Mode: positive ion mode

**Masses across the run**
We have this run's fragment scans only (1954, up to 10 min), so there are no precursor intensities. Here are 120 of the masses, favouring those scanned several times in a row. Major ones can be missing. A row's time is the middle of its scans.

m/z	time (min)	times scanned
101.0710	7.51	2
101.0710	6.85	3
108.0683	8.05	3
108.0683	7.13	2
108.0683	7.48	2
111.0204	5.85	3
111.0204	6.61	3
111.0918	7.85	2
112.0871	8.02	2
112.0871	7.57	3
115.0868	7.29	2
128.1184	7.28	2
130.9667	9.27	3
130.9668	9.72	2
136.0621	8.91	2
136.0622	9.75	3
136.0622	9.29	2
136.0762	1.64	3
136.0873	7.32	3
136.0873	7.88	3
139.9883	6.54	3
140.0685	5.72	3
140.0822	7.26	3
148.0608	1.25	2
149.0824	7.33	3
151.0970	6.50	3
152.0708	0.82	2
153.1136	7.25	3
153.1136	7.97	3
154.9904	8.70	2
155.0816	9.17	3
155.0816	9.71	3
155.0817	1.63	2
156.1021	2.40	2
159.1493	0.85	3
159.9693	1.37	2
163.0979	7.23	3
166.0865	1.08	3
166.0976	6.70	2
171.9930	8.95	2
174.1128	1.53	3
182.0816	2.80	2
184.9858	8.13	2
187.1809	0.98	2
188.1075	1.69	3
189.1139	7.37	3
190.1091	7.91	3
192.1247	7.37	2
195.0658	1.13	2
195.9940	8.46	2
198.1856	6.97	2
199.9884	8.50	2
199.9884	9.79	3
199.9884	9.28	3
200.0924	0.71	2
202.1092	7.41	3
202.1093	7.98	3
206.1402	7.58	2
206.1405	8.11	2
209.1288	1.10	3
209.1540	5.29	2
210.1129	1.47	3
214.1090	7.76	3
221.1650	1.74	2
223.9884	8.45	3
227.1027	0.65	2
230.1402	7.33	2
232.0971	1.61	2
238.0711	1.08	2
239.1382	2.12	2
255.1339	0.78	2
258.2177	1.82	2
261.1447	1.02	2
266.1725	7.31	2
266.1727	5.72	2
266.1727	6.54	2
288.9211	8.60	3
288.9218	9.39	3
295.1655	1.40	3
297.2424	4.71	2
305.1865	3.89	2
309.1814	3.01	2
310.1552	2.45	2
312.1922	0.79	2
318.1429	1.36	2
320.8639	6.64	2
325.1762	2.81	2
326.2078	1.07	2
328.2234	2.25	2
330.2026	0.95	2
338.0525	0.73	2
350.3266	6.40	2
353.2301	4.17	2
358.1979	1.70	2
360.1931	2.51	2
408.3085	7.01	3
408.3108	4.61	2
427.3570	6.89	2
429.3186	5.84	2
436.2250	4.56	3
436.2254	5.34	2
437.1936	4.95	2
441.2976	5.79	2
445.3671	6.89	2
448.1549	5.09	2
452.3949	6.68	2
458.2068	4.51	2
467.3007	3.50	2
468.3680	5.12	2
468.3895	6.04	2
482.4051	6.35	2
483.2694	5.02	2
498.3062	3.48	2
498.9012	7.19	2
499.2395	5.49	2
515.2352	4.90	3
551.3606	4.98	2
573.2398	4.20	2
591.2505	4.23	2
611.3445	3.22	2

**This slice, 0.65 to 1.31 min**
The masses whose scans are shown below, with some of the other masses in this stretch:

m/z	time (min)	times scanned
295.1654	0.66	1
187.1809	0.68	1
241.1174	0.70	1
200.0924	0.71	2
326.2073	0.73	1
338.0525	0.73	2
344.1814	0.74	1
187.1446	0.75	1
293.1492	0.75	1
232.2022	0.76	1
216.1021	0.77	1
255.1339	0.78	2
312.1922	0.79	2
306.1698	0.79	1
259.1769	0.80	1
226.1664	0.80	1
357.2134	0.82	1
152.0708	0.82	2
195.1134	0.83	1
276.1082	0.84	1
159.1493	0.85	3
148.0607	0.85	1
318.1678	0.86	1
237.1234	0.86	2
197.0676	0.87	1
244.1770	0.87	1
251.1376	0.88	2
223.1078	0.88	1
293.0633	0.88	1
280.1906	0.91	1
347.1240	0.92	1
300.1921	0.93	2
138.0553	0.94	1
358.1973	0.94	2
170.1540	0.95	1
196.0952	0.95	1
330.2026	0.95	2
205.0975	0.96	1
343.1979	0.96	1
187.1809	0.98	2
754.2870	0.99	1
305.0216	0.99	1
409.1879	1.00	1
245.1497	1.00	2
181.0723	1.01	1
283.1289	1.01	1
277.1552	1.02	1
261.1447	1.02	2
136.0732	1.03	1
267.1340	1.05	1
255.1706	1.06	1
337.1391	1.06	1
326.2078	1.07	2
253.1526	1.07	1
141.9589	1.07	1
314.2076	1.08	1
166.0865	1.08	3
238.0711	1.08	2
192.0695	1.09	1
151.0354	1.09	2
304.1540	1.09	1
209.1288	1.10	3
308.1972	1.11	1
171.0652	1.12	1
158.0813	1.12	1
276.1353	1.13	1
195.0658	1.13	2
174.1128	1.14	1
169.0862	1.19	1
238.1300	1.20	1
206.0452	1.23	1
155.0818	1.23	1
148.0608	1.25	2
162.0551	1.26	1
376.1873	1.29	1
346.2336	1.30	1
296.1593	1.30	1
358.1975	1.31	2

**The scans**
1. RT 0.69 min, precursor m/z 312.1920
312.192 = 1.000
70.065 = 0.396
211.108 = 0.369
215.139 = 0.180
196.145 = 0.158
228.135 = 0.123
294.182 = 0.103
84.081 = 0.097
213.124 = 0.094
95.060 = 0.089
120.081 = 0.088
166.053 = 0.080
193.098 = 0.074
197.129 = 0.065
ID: Ion formula probably C15H26N3O4+. (p = 0.57).
Chance of each structure for C15H25N3O4 [M+H]+: Val-pro-pro, CC(C)C(N)C(=O)N1CCCC1C(=O)N1CCCC1C(=O)O: 0.23 | Pro-Val-Pro, CC(C)C(NC(=O)C1CCCN1)C(=O)N1CCCC1C(=O)O: 0.05 | Pro-Pro-Val, CC(C)C(NC(=O)C1CCCN1C(=O)C1CCCN1)C(=O)O: 0.03 | something else: 0.69
Assigned peaks: 70.065 = C4H8N+ | 84.081 = C5H10N+ | 95.060 = C5H7N2+ | 120.081 = C8H10N+ | 166.053 = C11H6N2+• | 193.098 = C10H13N2O2+ | 196.145 = C10H18N3O+ | 197.129 = C10H17N2O2+ | 211.108 = C10H15N2O3+ | 213.124 = C10H17N2O3+ loss of C5H9NO | 215.139 = C10H19N2O3+ loss of C5H7NO | 228.135 = C10H18N3O3+ loss of C5H8O | 294.182 = C15H24N3O3+ loss of H2O | 312.192 = precursor

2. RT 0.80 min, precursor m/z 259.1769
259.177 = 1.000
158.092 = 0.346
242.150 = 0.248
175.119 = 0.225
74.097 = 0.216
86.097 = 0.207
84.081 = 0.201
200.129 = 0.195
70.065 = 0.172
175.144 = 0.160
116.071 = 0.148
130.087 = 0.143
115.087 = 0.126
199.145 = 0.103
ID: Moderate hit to Arg-C5:0, CCCCC(=O)NC(CCCNC(=N)N)C(=O)O; C11H22N4O3 as [M+H]+. The formula is firmer than the structure.
Assigned peaks: 70.065 = C4H8N+ | 86.097 = C5H12N+ | 115.087 = C5H11N2O+ | 116.071 = C5H10NO2+ | 158.092 = C6H12N3O2+ | 175.119 = C6H15N4O2+ loss of C5H8O | 199.145 = C10H19N2O2+ loss of CH4N2O | 200.129 = C10H18NO3+ loss of CH5N3 | 242.150 = C11H20N3O3+ loss of NH3 | 259.177 = precursor

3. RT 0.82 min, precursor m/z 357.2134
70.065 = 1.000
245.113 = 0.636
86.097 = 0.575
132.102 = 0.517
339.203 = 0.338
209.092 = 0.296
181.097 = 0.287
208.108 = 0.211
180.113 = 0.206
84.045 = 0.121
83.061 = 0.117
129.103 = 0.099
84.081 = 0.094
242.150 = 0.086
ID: C16H29N4O5+; most likely C16H28N4O5 as [M+H]+. No structure assigned. (p = 0.98).
Assigned peaks: 70.065 = C4H8N+ | 83.061 = C4H7N2+ | 84.045 = C4H6NO+ | 84.081 = C5H10N+ | 86.097 = C5H12N+ | 129.103 = C6H13N2O+ | 132.102 = C6H14NO2+ | 180.113 = C9H14N3O+ | 181.097 = C9H13N2O2+ | 208.108 = C10H14N3O2+ | 209.092 = C10H13N2O3+ | 242.150 = C11H20N3O3+ | 245.113 = C10H17N2O5+ | 339.203 = C16H27N4O4+ loss of H2O

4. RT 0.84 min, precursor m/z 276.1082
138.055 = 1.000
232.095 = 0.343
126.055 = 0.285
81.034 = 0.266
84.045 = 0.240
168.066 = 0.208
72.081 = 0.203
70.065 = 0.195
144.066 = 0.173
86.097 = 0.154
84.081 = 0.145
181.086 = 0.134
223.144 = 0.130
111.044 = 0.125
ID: Composition C11H18NO7+; not identified further. (p = 1.00).
Assigned peaks: 70.065 = C4H8N+ | 72.081 = C4H10N+ | 81.034 = C5H5O+ | 84.045 = C4H6NO+ | 84.081 = C5H10N+ | 86.097 = C5H12N+ | 111.044 = C6H7O2+ | 126.055 = C6H8NO2+ | 138.055 = C7H8NO2+ | 144.066 = C6H10NO3+ | 168.066 = C8H10NO3+ | 181.086 = C10H13O3+ loss of CH5NO4

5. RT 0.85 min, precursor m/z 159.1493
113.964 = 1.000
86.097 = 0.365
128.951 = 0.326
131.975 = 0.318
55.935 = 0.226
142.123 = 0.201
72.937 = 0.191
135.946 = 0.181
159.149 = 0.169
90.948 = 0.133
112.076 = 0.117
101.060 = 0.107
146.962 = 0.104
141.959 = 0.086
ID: Likely C3:0 Cadaverine, CCC(=O)NCCCCCN (C8H18N2O, [M+H]+). Some main peaks are unassigned, so the spectrum may be mixed.

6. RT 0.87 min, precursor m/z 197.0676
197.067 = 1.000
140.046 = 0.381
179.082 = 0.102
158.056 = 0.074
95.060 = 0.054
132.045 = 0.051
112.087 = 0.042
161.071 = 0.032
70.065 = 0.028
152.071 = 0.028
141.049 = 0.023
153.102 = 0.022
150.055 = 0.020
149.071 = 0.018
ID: C7H9N4O3+; most likely C7H8N4O3 as [M+H]+. No structure assigned. (p = 0.95).
Chance of each structure for C7H8N4O3 [M+H]+: 1,7-dimethyluric acid, Cn1c(=O)[nH]c2[nH]c(=O)n(C)c2c1=O: 0.27 | 1,9-dimethyluric acid, Cn1c(=O)[nH]c2c([nH]c(=O)n2C)c1=O: 0.04 | 1,3-dimethyluric acid, Cn1c(=O)c2[nH]c(=O)[nH]c2n(C)c1=O: 0.04 | something else: 0.65
Assigned peaks: 70.065 = C4H8N+ | 95.060 = C5H7N2+ | 140.046 = C5H6N3O2+ loss of C2H3NO | 158.056 = C5H8N3O3+ loss of C2HN | 197.067 = precursor

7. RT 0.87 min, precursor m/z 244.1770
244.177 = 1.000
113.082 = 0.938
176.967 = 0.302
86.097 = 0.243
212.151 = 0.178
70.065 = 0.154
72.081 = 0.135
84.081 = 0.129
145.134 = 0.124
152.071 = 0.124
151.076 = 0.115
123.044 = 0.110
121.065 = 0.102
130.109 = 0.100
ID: Ion formula probably C10H22N5O2+. Another ion of the same compound would help confirm this. (p = 0.62).
Assigned peaks: 70.065 = C4H8N+ | 72.081 = C4H10N+ | 84.081 = C5H10N+ | 86.097 = C5H12N+ | 113.082 = C4H9N4+ | 123.044 = C7H7O2+ | 145.134 = C7H17N2O+ loss of C3H5N3O | 212.151 = C9H18N5O+ loss of CH4O | 244.177 = precursor

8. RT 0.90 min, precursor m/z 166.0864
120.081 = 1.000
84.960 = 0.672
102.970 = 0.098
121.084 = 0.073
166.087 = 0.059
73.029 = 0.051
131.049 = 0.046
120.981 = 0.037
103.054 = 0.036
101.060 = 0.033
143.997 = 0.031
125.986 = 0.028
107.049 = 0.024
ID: Composition C9H12NO2+; not identified further. May be an in-source fragment. (p = 1.00).
Assigned peaks: 73.029 = C3H5O2+ loss of C6H7N | 120.081 = C8H10N+ loss of CH2O2 | 131.049 = C9H7O+ loss of H2O + NH3 | 166.087 = precursor

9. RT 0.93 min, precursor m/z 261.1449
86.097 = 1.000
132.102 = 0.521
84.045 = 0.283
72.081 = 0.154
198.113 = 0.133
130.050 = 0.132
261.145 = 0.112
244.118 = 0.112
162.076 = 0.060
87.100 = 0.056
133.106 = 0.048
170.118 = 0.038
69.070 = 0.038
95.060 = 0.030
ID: gamma-Glutamylleucine, C11H20N2O5, [M+H]+, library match (level 2). SMILES CC(C)CC(NC(=O)CCC(N)C(=O)O)C(=O)O Stereochemistry is not determined.
Assigned peaks: 84.045 = C4H6NO+ | 86.097 = C5H12N+ | 130.050 = C5H8NO3+ | 132.102 = C6H14NO2+ | 170.118 = C9H16NO2+ loss of C2H5NO3 | 198.113 = C10H16NO3+ loss of CH5NO2 | 244.118 = C11H18NO5+ loss of NH3 | 261.145 = precursor

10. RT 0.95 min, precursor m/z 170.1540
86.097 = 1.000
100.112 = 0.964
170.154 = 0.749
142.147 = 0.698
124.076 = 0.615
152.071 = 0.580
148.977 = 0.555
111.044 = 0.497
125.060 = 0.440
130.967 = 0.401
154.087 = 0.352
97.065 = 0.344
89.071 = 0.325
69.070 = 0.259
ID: C10H20NO+; most likely C10H19NO as [M+H]+. No structure assigned.

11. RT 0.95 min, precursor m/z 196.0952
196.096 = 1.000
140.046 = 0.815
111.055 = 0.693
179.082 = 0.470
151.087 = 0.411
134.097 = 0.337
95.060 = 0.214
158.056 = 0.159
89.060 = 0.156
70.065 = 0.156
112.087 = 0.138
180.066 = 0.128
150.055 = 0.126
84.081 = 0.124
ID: Low-mass fragments fit 151.087 C8H11N2O+, 140.046 C5H6N3O2+, 134.097 C9H12N+, 89.060 C4H9O2+, 84.081 C5H10N+, 70.065 C4H8N+. Often a marker: 89.060 (polyethylene glycol unit), 84.081 (lysine or pipecolate immonium), 70.065 (proline immonium); isomers are possible.

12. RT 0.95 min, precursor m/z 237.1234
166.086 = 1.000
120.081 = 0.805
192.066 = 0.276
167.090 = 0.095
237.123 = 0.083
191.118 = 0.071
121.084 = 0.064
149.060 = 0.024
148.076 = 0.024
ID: Composition C12H17N2O3+; not identified further. (p = 1.00).
Chance of each structure for C12H16N2O3 [M+H]+: Ala-phe, CC(N)C(=O)NC(Cc1ccccc1)C(=O)O: 0.29 | 2-(ethylcarbamoylamino)-3-phenylpropanoic acid, CCNC(=O)NC(Cc1ccccc1)C(=O)O: 0.08 | beta-Ala-Phe, NCCC(=O)NC(Cc1ccccc1)C(=O)O: 0.03 | something else: 0.60
Assigned peaks: 120.081 = C8H10N+ | 166.086 = C9H12NO2+ loss of C3H5NO | 191.118 = C11H15N2O+ loss of CH2O2 | 192.066 = C10H10NO3+ loss of C2H7N | 237.123 = precursor

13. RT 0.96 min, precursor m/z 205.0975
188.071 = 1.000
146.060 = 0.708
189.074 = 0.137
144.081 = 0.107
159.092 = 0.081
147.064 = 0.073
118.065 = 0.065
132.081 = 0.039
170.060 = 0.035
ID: Putatively Tryptophan (C11H12N2O2, [M+H]+): NC(Cc1c[nH]c2ccccc12)C(=O)O The spectrum does not separate it from O=C(O)CNCc1c[nH]c2ccccc12. Class: Indoles and derivatives.
Assigned peaks: 118.065 = C8H8N+ loss of C3H5NO2 | 132.081 = C9H10N+ loss of C2H3NO2 | 144.081 = C10H10N+ loss of CH3NO2 | 146.060 = C9H8NO+ loss of C2H5NO | 159.092 = C10H11N2+ loss of CH2O2 | 170.060 = C11H8NO+ loss of H2O + NH3 | 188.071 = C11H10NO2+ loss of NH3

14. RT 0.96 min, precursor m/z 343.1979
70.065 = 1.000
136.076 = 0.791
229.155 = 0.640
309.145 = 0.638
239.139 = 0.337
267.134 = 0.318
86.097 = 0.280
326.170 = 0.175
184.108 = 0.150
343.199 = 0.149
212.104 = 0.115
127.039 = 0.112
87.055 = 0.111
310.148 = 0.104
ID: Tentatively Asn-Pro-Ile, CCC(C)C(NC(=O)C1CCCN1C(=O)C(N)CC(N)=O)C(=O)O or a related isomer (C15H26N4O5, [M+H]+). (p = 0.52).
Chance of each structure for C15H26N4O5 [M+H]+: Asn-Pro-Ile, CCC(C)C(NC(=O)C1CCCN1C(=O)C(N)CC(N)=O)C(=O)O: 0.14 | Asn-Pro-Leu, CC(C)CC(NC(=O)C1CCCN1C(=O)C(N)CC(N)=O)C(=O)O: 0.08 | something else: 0.78
Assigned peaks: 70.065 = C4H8N+ | 86.097 = C5H12N+ | 87.055 = C3H7N2O+ | 127.039 = C6H7O3+ | 136.076 = C8H10NO+ | 184.108 = C8H14N3O2+ | 212.104 = C9H14N3O3+ | 229.155 = C11H21N2O3+ | 239.139 = C12H19N2O3+ | 267.134 = C13H19N2O4+ loss of C2H8N2O | 326.170 = C15H24N3O5+ loss of NH3 | 343.199 = precursor

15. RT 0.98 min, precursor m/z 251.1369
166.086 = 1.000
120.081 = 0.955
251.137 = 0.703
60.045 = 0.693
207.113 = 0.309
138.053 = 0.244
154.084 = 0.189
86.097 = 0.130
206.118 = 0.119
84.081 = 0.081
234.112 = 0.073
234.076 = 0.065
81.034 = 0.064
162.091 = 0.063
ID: C11H20N2NaO3+; most likely C11H20N2O3 as [M+Na]+. No structure assigned. (p = 0.93). Likely class: Carboxylic acids and derivatives. Another ion of the same compound would help confirm this.
Assigned peaks: 60.045 = C2H6NO+ | 81.034 = C5H5O+ | 84.081 = C5H10N+ | 86.097 = C5H12N+ | 120.081 = C8H10N+ | 138.053 = C5H9NNaO2+ | 154.084 = C6H13NNaO2+ loss of C5H7NO | 162.091 = C10H12NO+ | 166.086 = C9H12NO2+ | 251.137 = precursor

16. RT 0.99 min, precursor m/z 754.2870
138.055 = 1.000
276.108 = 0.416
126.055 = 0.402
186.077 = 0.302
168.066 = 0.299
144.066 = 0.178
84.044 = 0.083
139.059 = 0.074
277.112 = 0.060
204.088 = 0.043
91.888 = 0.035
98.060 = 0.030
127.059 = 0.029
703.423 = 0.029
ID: Tentatively CC(=O)NC1C(OC2C(CO)OC(O)C(NC(C)=O)C2OC(C)C(=O)O)OC(CO)C(OC2OC(CO)C(O)C(OC(C)C(=O)O)C2NC(C)=O)C1O or a related isomer (C30H49N3O20, [M+H-H2O]+). (p = 0.52). Likely class: Organooxygen compounds.
Chance of each structure for C30H49N3O20 [M+H-H2O]+: CC(=O)NC1C(OC2C(CO)OC(O)C(NC(C)=O)C2OC(C)C(=O)O)OC(CO)C(OC2OC(CO)C(O)C(OC(C)C(=O)O)C2NC(C)=O)C1O: 0.23 | something else: 0.77
Assigned peaks: 84.044 = C4H6NO+ | 126.055 = C6H8NO2+ | 138.055 = C7H8NO2+ | 144.066 = C6H10NO3+ | 168.066 = C8H10NO3+ | 186.077 = C8H12NO4+ | 204.088 = C8H14NO5+ | 276.108 = C11H18NO7+

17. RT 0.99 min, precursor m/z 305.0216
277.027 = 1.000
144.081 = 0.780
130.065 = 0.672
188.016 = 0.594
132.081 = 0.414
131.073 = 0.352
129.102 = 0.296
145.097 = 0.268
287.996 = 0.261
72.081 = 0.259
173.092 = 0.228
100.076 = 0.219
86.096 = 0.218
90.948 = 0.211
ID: Reads as iron adduct ion (FeC12H13N2O4+). A better scan would help confirm this. (p = 0.69)

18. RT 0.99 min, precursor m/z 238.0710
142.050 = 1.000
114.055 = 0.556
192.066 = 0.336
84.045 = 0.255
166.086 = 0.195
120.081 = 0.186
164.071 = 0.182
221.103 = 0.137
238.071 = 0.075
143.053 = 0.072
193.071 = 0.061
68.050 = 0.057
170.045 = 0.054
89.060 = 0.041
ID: Composition C11H12NO5+; not identified further. (p = 1.00). Likely class: Carboxylic acids and derivatives.
Assigned peaks: 68.050 = C4H6N+ | 84.045 = C4H6NO+ | 114.055 = C5H8NO2+ | 120.081 = C8H10N+ | 142.050 = C6H8NO3+ loss of C5H4O2 | 164.071 = C9H10NO2+ loss of C2H2O3 | 166.086 = C9H12NO2+ loss of C2O3 | 170.045 = C7H8NO4+ loss of C4H4O | 192.066 = C10H10NO3+ loss of CH2O2 | 238.071 = precursor

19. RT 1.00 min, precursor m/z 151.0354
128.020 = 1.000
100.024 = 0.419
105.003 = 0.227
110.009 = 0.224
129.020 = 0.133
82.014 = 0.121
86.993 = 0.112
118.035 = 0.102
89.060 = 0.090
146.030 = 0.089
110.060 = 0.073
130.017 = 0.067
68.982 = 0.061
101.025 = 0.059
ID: Reads as magnesium adduct ion (MgC5H7N2O2+). (p = 0.79)

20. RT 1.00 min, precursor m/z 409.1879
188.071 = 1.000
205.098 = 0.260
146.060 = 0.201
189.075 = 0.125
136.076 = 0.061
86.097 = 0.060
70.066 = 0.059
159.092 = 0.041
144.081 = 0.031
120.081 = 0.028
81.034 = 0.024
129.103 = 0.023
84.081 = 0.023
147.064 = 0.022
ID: Comes out with scan 13, and the two masses fit one molecule, C11H12N2O2, as [M+H]+ there and [2M+H]+ here. That would make the ion C22H25N4O4+.
Assigned peaks: 70.066 = C4H8N+ | 86.097 = C5H12N+ | 136.076 = C8H10NO+ | 146.060 = C9H8NO+ | 159.092 = C10H11N2+ | 188.071 = C11H10NO2+ | 205.098 = C11H13N2O2+

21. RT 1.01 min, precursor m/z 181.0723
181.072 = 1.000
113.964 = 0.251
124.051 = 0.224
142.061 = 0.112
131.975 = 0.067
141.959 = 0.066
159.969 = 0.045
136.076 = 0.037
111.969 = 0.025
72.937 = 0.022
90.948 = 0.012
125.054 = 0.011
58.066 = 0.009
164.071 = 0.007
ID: Composition C7H9N4O2+; not identified further.

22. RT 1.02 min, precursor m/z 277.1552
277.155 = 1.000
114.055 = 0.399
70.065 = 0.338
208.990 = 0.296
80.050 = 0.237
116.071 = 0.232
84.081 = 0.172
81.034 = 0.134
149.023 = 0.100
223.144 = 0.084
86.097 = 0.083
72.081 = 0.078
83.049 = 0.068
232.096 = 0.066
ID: Tentatively O=C(O)C1CCCN1C(=O)CCCC[n+]1ccccc1 (C15H21N2O3, [M]+). (p = 0.64). Likely class: Carboxylic acids and derivatives. A better scan would help confirm this.
Chance of each structure for C15H21N2O3 [M]+: O=C(O)C1CCCN1C(=O)CCCC[n+]1ccccc1: 0.64 | something else: 0.36
Assigned peaks: 70.065 = C4H8N+ | 72.081 = C4H10N+ | 80.050 = C5H6N+ | 81.034 = C5H5O+ | 83.049 = C5H7O+ | 84.081 = C5H10N+ | 86.097 = C5H12N+ | 114.055 = C5H8NO2+ | 116.071 = C5H10NO2+ | 149.023 = C8H5O3+ | 223.144 = C12H19N2O2+ loss of C3H2O | 277.155 = precursor

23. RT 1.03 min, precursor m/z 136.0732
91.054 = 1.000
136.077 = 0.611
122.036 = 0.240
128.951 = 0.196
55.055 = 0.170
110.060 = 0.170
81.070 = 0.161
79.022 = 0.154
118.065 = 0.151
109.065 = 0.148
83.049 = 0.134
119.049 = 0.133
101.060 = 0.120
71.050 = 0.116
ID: Composition C6H11NNaO+; not identified further. Another ion of the same compound would help confirm this.

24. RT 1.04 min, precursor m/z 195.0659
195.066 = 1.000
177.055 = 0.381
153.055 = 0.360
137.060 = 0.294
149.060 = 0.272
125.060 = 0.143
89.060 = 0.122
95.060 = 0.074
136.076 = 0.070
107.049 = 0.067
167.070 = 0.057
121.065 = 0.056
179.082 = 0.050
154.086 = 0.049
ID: Level 4: C10H10O4 | [M+H]+.
Assigned peaks: 107.049 = C7H7O+ loss of C3H4O3 | 121.065 = C8H9O+ loss of C2H2O3 | 125.060 = C7H9O2+ loss of C3H2O2 | 137.060 = C8H9O2+ loss of C2H2O2 | 149.060 = C9H9O2+ loss of CH2O2 | 153.055 = C8H9O3+ loss of C2H2O | 167.070 = C9H11O3+ loss of CO | 177.055 = C10H9O3+ loss of H2O | 195.066 = precursor

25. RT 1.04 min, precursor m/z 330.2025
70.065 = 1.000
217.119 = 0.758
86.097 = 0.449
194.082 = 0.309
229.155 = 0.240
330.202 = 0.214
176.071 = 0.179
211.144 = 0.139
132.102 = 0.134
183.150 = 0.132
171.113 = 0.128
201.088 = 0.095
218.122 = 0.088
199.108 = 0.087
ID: C15H28N3O5+; most likely C15H27N3O5 as [M+H]+. No structure assigned. A better scan would help confirm this. (p = 0.80).
Assigned peaks: 70.065 = C4H8N+ | 86.097 = C5H12N+ | 132.102 = C6H14NO2+ | 171.113 = C8H15N2O2+ | 176.071 = C10H10NO2+ | 183.150 = C10H19N2O+ | 199.108 = C9H15N2O3+ | 201.088 = C8H13N2O4+ | 211.144 = C11H19N2O2+ | 217.119 = C9H17N2O4+ | 229.155 = C11H21N2O3+ | 330.202 = precursor

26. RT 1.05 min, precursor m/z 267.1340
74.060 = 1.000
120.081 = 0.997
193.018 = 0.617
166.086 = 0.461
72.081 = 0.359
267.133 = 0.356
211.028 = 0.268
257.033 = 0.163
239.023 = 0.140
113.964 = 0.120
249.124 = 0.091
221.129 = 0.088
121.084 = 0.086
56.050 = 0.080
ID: Likely H-Thr-Phe-OH, CC(O)C(N)C(=O)NC(Cc1ccccc1)C(=O)O or a close isomer (C13H18N2O4, [M+H]+). (p = 0.81). Likely class: Carboxylic acids and derivatives. A better scan would help confirm this.
Assigned peaks: 56.050 = C3H6N+ | 72.081 = C4H10N+ | 74.060 = C3H8NO+ | 120.081 = C8H10N+ | 166.086 = C9H12NO2+ | 221.129 = C12H17N2O2+ loss of CH2O2 | 249.124 = C13H17N2O3+ loss of H2O | 267.133 = precursor

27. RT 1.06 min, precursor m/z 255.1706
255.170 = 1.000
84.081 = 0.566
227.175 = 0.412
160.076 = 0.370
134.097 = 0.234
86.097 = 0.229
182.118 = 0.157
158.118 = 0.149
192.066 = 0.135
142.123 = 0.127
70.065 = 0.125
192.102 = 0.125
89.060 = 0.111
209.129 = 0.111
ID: Ion formula probably C13H23N2O3+. (p = 0.66).
Assigned peaks: 70.065 = C4H8N+ | 84.081 = C5H10N+ | 86.097 = C5H12N+ | 134.097 = C9H12N+ | 142.123 = C8H16NO+ | 158.118 = C8H16NO2+ loss of C5H7NO | 160.076 = C10H10NO+ | 182.118 = C10H16NO2+ loss of C3H7NO | 192.102 = C11H14NO2+ | 209.129 = C11H17N2O2+ loss of C2H6O | 227.175 = C12H23N2O2+ loss of CO | 255.170 = precursor

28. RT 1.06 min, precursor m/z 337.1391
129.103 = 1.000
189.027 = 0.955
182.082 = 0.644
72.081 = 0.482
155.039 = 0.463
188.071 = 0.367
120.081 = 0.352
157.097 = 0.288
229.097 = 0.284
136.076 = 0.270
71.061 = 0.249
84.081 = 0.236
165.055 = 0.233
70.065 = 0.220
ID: C16H21N2O6+; most likely C16H20N2O6 as [M+H]+. No structure assigned. A better scan would help confirm this. (p = 0.73).
Chance of each structure for C16H20N2O6 [M+H]+: NC(Cc1cn(C2OC(CO)C(O)C2O)c2ccccc12)C(=O)O (in silico): 0.10 | NC(Cc1cn(C2OCC(O)C(O)C2O)c2ccccc12)C(=O)O: 0.05 | NC(Cc1c(C2OCC(O)C(O)C2O)[nH]c2ccccc12)C(=O)O: 0.03 | something else: 0.82
Assigned peaks: 70.065 = C4H8N+ | 71.061 = C3H7N2+ | 72.081 = C4H10N+ | 84.081 = C5H10N+ | 120.081 = C8H10N+ | 129.103 = C6H13N2O+ | 136.076 = C8H10NO+ | 157.097 = C7H13N2O2+ | 165.055 = C9H9O3+ | 182.082 = C9H12NO3+ | 188.071 = C11H10NO2+ | 189.027 = C6H7NO6+• | 229.097 = C13H13N2O2+

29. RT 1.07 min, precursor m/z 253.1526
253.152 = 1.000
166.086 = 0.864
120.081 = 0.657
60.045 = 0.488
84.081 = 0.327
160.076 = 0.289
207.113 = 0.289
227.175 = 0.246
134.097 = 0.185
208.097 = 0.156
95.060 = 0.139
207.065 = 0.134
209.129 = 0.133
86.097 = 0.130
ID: C11H22N2NaO3+; most likely C11H22N2O3 as [M+Na]+. No structure assigned. (p = 0.90). Likely class: Carboxylic acids and derivatives. A better scan would help confirm this.
Chance of each structure for C11H22N2O3 [M+Na]+: ValylIsoleucine, CCC(C)C(NC(=O)C(N)C(C)C)C(=O)O: 0.04 | Valylleucine, CC(C)CC(NC(=O)C(N)C(C)C)C(=O)O: 0.04 | H-Ile-Val-OH, CCC(C)C(N)C(=O)NC(C(=O)O)C(C)C: 0.03 | Leucylvaline, CC(C)CC(N)C(=O)NC(C(=O)O)C(C)C: 0.03 | something else: 0.86
Assigned peaks: 60.045 = C2H6NO+ | 84.081 = C5H10N+ | 86.097 = C5H12N+ | 95.060 = C5H7N2+ | 120.081 = C8H10N+ | 134.097 = C9H12N+ | 166.086 = C9H12NO2+ | 253.152 = precursor

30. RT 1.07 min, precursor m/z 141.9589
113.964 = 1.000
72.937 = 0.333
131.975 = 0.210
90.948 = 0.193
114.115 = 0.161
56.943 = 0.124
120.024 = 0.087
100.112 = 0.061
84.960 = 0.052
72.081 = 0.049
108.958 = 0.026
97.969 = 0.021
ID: Reads as inorganic or metal-containing ion. (p = 0.80)

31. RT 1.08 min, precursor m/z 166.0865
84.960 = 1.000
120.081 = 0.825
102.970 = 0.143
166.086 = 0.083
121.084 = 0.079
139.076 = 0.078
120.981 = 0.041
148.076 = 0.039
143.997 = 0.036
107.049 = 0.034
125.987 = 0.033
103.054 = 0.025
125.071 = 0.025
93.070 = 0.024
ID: C9H12NO2+; most likely C9H11NO2 as [M+H]+. No structure assigned. Some main peaks are unassigned, so the spectrum may be mixed.

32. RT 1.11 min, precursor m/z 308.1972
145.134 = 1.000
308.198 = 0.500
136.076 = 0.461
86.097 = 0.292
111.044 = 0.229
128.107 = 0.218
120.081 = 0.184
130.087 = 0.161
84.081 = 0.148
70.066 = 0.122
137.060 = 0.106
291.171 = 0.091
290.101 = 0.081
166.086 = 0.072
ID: C16H26N3O3+; most likely C16H25N3O3 as [M+H]+. No structure assigned. (p = 0.91). Likely class: Carboxylic acids and derivatives.
Chance of each structure for C16H25N3O3 [M+H]+: CC(=O)NCCCCCNC(=O)C(N)Cc1ccc(O)cc1 (in silico): 0.14 | something else: 0.86
Assigned peaks: 70.066 = C4H8N+ | 84.081 = C5H10N+ | 86.097 = C5H12N+ | 111.044 = C6H7O2+ | 120.081 = C8H10N+ | 128.107 = C7H14NO+ | 130.087 = C6H12NO2+ | 136.076 = C8H10NO+ | 137.060 = C8H9O2+ | 145.134 = C7H17N2O+ | 166.086 = C9H12NO2+ | 291.171 = C16H23N2O3+ loss of NH3 | 308.198 = precursor

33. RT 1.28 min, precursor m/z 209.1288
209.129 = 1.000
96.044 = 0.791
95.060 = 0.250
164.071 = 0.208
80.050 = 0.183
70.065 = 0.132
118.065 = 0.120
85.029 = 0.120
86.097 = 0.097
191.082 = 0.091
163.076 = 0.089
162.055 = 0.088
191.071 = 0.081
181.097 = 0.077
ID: Composition C11H17N2O2+; not identified further. (p = 0.99).
Assigned peaks: 70.065 = C4H8N+ | 80.050 = C5H6N+ | 85.029 = C4H5O2+ | 86.097 = C5H12N+ | 95.060 = C5H7N2+ | 96.044 = C5H6NO+ | 118.065 = C8H8N+ loss of C3H9NO2 | 163.076 = C10H11O2+ loss of CH6N2 | 164.071 = C9H10NO2+ loss of C2H7N | 181.097 = C9H13N2O2+ loss of C2H4 | 209.129 = precursor

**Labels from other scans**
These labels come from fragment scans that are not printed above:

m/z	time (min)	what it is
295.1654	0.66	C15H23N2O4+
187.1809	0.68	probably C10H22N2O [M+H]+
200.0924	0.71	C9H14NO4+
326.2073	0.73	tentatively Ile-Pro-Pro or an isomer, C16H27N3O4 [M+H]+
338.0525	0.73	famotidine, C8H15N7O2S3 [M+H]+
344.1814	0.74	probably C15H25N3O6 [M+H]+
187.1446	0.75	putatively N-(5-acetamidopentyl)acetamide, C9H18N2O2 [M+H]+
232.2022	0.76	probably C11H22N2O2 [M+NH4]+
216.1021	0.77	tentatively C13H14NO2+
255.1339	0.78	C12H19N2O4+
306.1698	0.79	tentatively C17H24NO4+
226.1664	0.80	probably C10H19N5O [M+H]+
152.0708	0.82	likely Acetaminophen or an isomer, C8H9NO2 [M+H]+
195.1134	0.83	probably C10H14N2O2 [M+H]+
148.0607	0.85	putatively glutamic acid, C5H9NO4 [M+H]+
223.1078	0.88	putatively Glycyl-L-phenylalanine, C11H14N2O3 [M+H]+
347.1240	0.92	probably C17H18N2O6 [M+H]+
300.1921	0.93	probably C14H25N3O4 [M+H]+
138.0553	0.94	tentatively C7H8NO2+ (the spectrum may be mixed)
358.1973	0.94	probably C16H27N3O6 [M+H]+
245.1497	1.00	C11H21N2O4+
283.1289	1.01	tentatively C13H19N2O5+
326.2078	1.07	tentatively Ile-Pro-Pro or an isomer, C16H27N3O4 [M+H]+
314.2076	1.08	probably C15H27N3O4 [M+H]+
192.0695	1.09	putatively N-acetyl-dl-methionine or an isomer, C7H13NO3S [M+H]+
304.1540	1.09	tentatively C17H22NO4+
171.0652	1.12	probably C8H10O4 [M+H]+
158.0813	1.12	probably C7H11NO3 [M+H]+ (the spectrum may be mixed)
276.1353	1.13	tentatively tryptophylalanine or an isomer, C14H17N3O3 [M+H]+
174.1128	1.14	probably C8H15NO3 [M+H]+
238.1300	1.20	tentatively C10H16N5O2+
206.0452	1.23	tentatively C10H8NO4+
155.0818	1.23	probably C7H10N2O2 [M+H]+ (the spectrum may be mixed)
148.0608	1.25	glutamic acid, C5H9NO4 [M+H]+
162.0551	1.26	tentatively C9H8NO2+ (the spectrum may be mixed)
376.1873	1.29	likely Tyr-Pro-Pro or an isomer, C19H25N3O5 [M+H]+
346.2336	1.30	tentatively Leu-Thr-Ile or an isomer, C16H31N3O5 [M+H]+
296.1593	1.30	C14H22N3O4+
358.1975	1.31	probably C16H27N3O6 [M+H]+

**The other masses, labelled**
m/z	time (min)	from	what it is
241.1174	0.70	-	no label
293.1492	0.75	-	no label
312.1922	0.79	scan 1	tentatively C15H26N3O4+
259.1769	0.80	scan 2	tentatively Arg-C5:0 or an isomer, C11H22N4O3 [M+H]+
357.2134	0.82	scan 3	probably C16H28N4O5 [M+H]+
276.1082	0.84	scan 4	C11H18NO7+
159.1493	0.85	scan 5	likely C3:0 Cadaverine, C8H18N2O [M+H]+ (the spectrum may be mixed)
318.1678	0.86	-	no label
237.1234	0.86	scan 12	C12H17N2O3+
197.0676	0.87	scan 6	probably C7H8N4O3 [M+H]+
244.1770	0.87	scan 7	tentatively C10H22N5O2+
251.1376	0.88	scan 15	probably C11H20N2O3 [M+Na]+
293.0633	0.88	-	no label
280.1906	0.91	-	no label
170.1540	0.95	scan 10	probably C10H19NO [M+H]+
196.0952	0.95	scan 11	no label
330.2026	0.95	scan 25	probably C15H27N3O5 [M+H]+
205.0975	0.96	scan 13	putatively Tryptophan or an isomer, C11H12N2O2 [M+H]+
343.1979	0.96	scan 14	tentatively Asn-Pro-Ile or an isomer, C15H26N4O5 [M+H]+
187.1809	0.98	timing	probably [M+NH4]+ of the molecule that gives 170.1540 (C10H19NO)
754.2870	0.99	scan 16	tentatively CC(=O)NC1C(OC2C(CO)OC(O)C(NC(C)=O)C2OC(C)C(=O)O)OC(CO)C(OC2OC(CO)C(O)C(OC(C)C(=O)O)C2NC(C)=O)C1O or an isomer, C30H49N3O20 [M+H-H2O]+
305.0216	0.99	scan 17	probably an iron adduct ion
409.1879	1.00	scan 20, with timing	probably [2M+H]+ of the molecule that gives 205.0975 (putatively Tryptophan or an isomer)
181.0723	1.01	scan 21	probably C7H9N4O2+
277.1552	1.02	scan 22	tentatively O=C(O)C1CCCN1C(=O)CCCC[n+]1ccccc1, C15H21N2O3 [M]+
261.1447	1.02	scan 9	putatively gamma-Glutamylleucine or an isomer, C11H20N2O5 [M+H]+
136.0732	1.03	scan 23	probably C6H11NNaO+
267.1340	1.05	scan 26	likely H-Thr-Phe-OH or an isomer, C13H18N2O4 [M+H]+
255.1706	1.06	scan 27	tentatively C13H23N2O3+
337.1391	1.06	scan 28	probably C16H20N2O6 [M+H]+
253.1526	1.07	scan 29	probably C11H22N2O3 [M+Na]+
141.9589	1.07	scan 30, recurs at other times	probably an inorganic or metal-containing ion (perhaps background, or a peak's tail)
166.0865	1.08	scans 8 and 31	probably C9H11NO2 [M+H]+ (the spectrum may be mixed)
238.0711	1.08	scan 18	C11H12NO5+
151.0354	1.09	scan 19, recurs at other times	probably a magnesium adduct ion (perhaps background, or a peak's tail)
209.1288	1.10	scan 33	C11H17N2O2+
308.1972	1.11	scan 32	probably C16H25N3O3 [M+H]+
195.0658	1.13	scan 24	probably C10H10O4 [M+H]+
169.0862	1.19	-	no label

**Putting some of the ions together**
- At 0.95 min, 2 masses probably come from one molecule, C10H19NO: 170.1540 [M+H]+ and 187.1809 [M+NH4]+.
- At 0.96 min, 2 masses probably come from one molecule, putatively Tryptophan or an isomer (C11H12N2O2): 205.0975 [M+H]+ and 409.1879 [2M+H]+.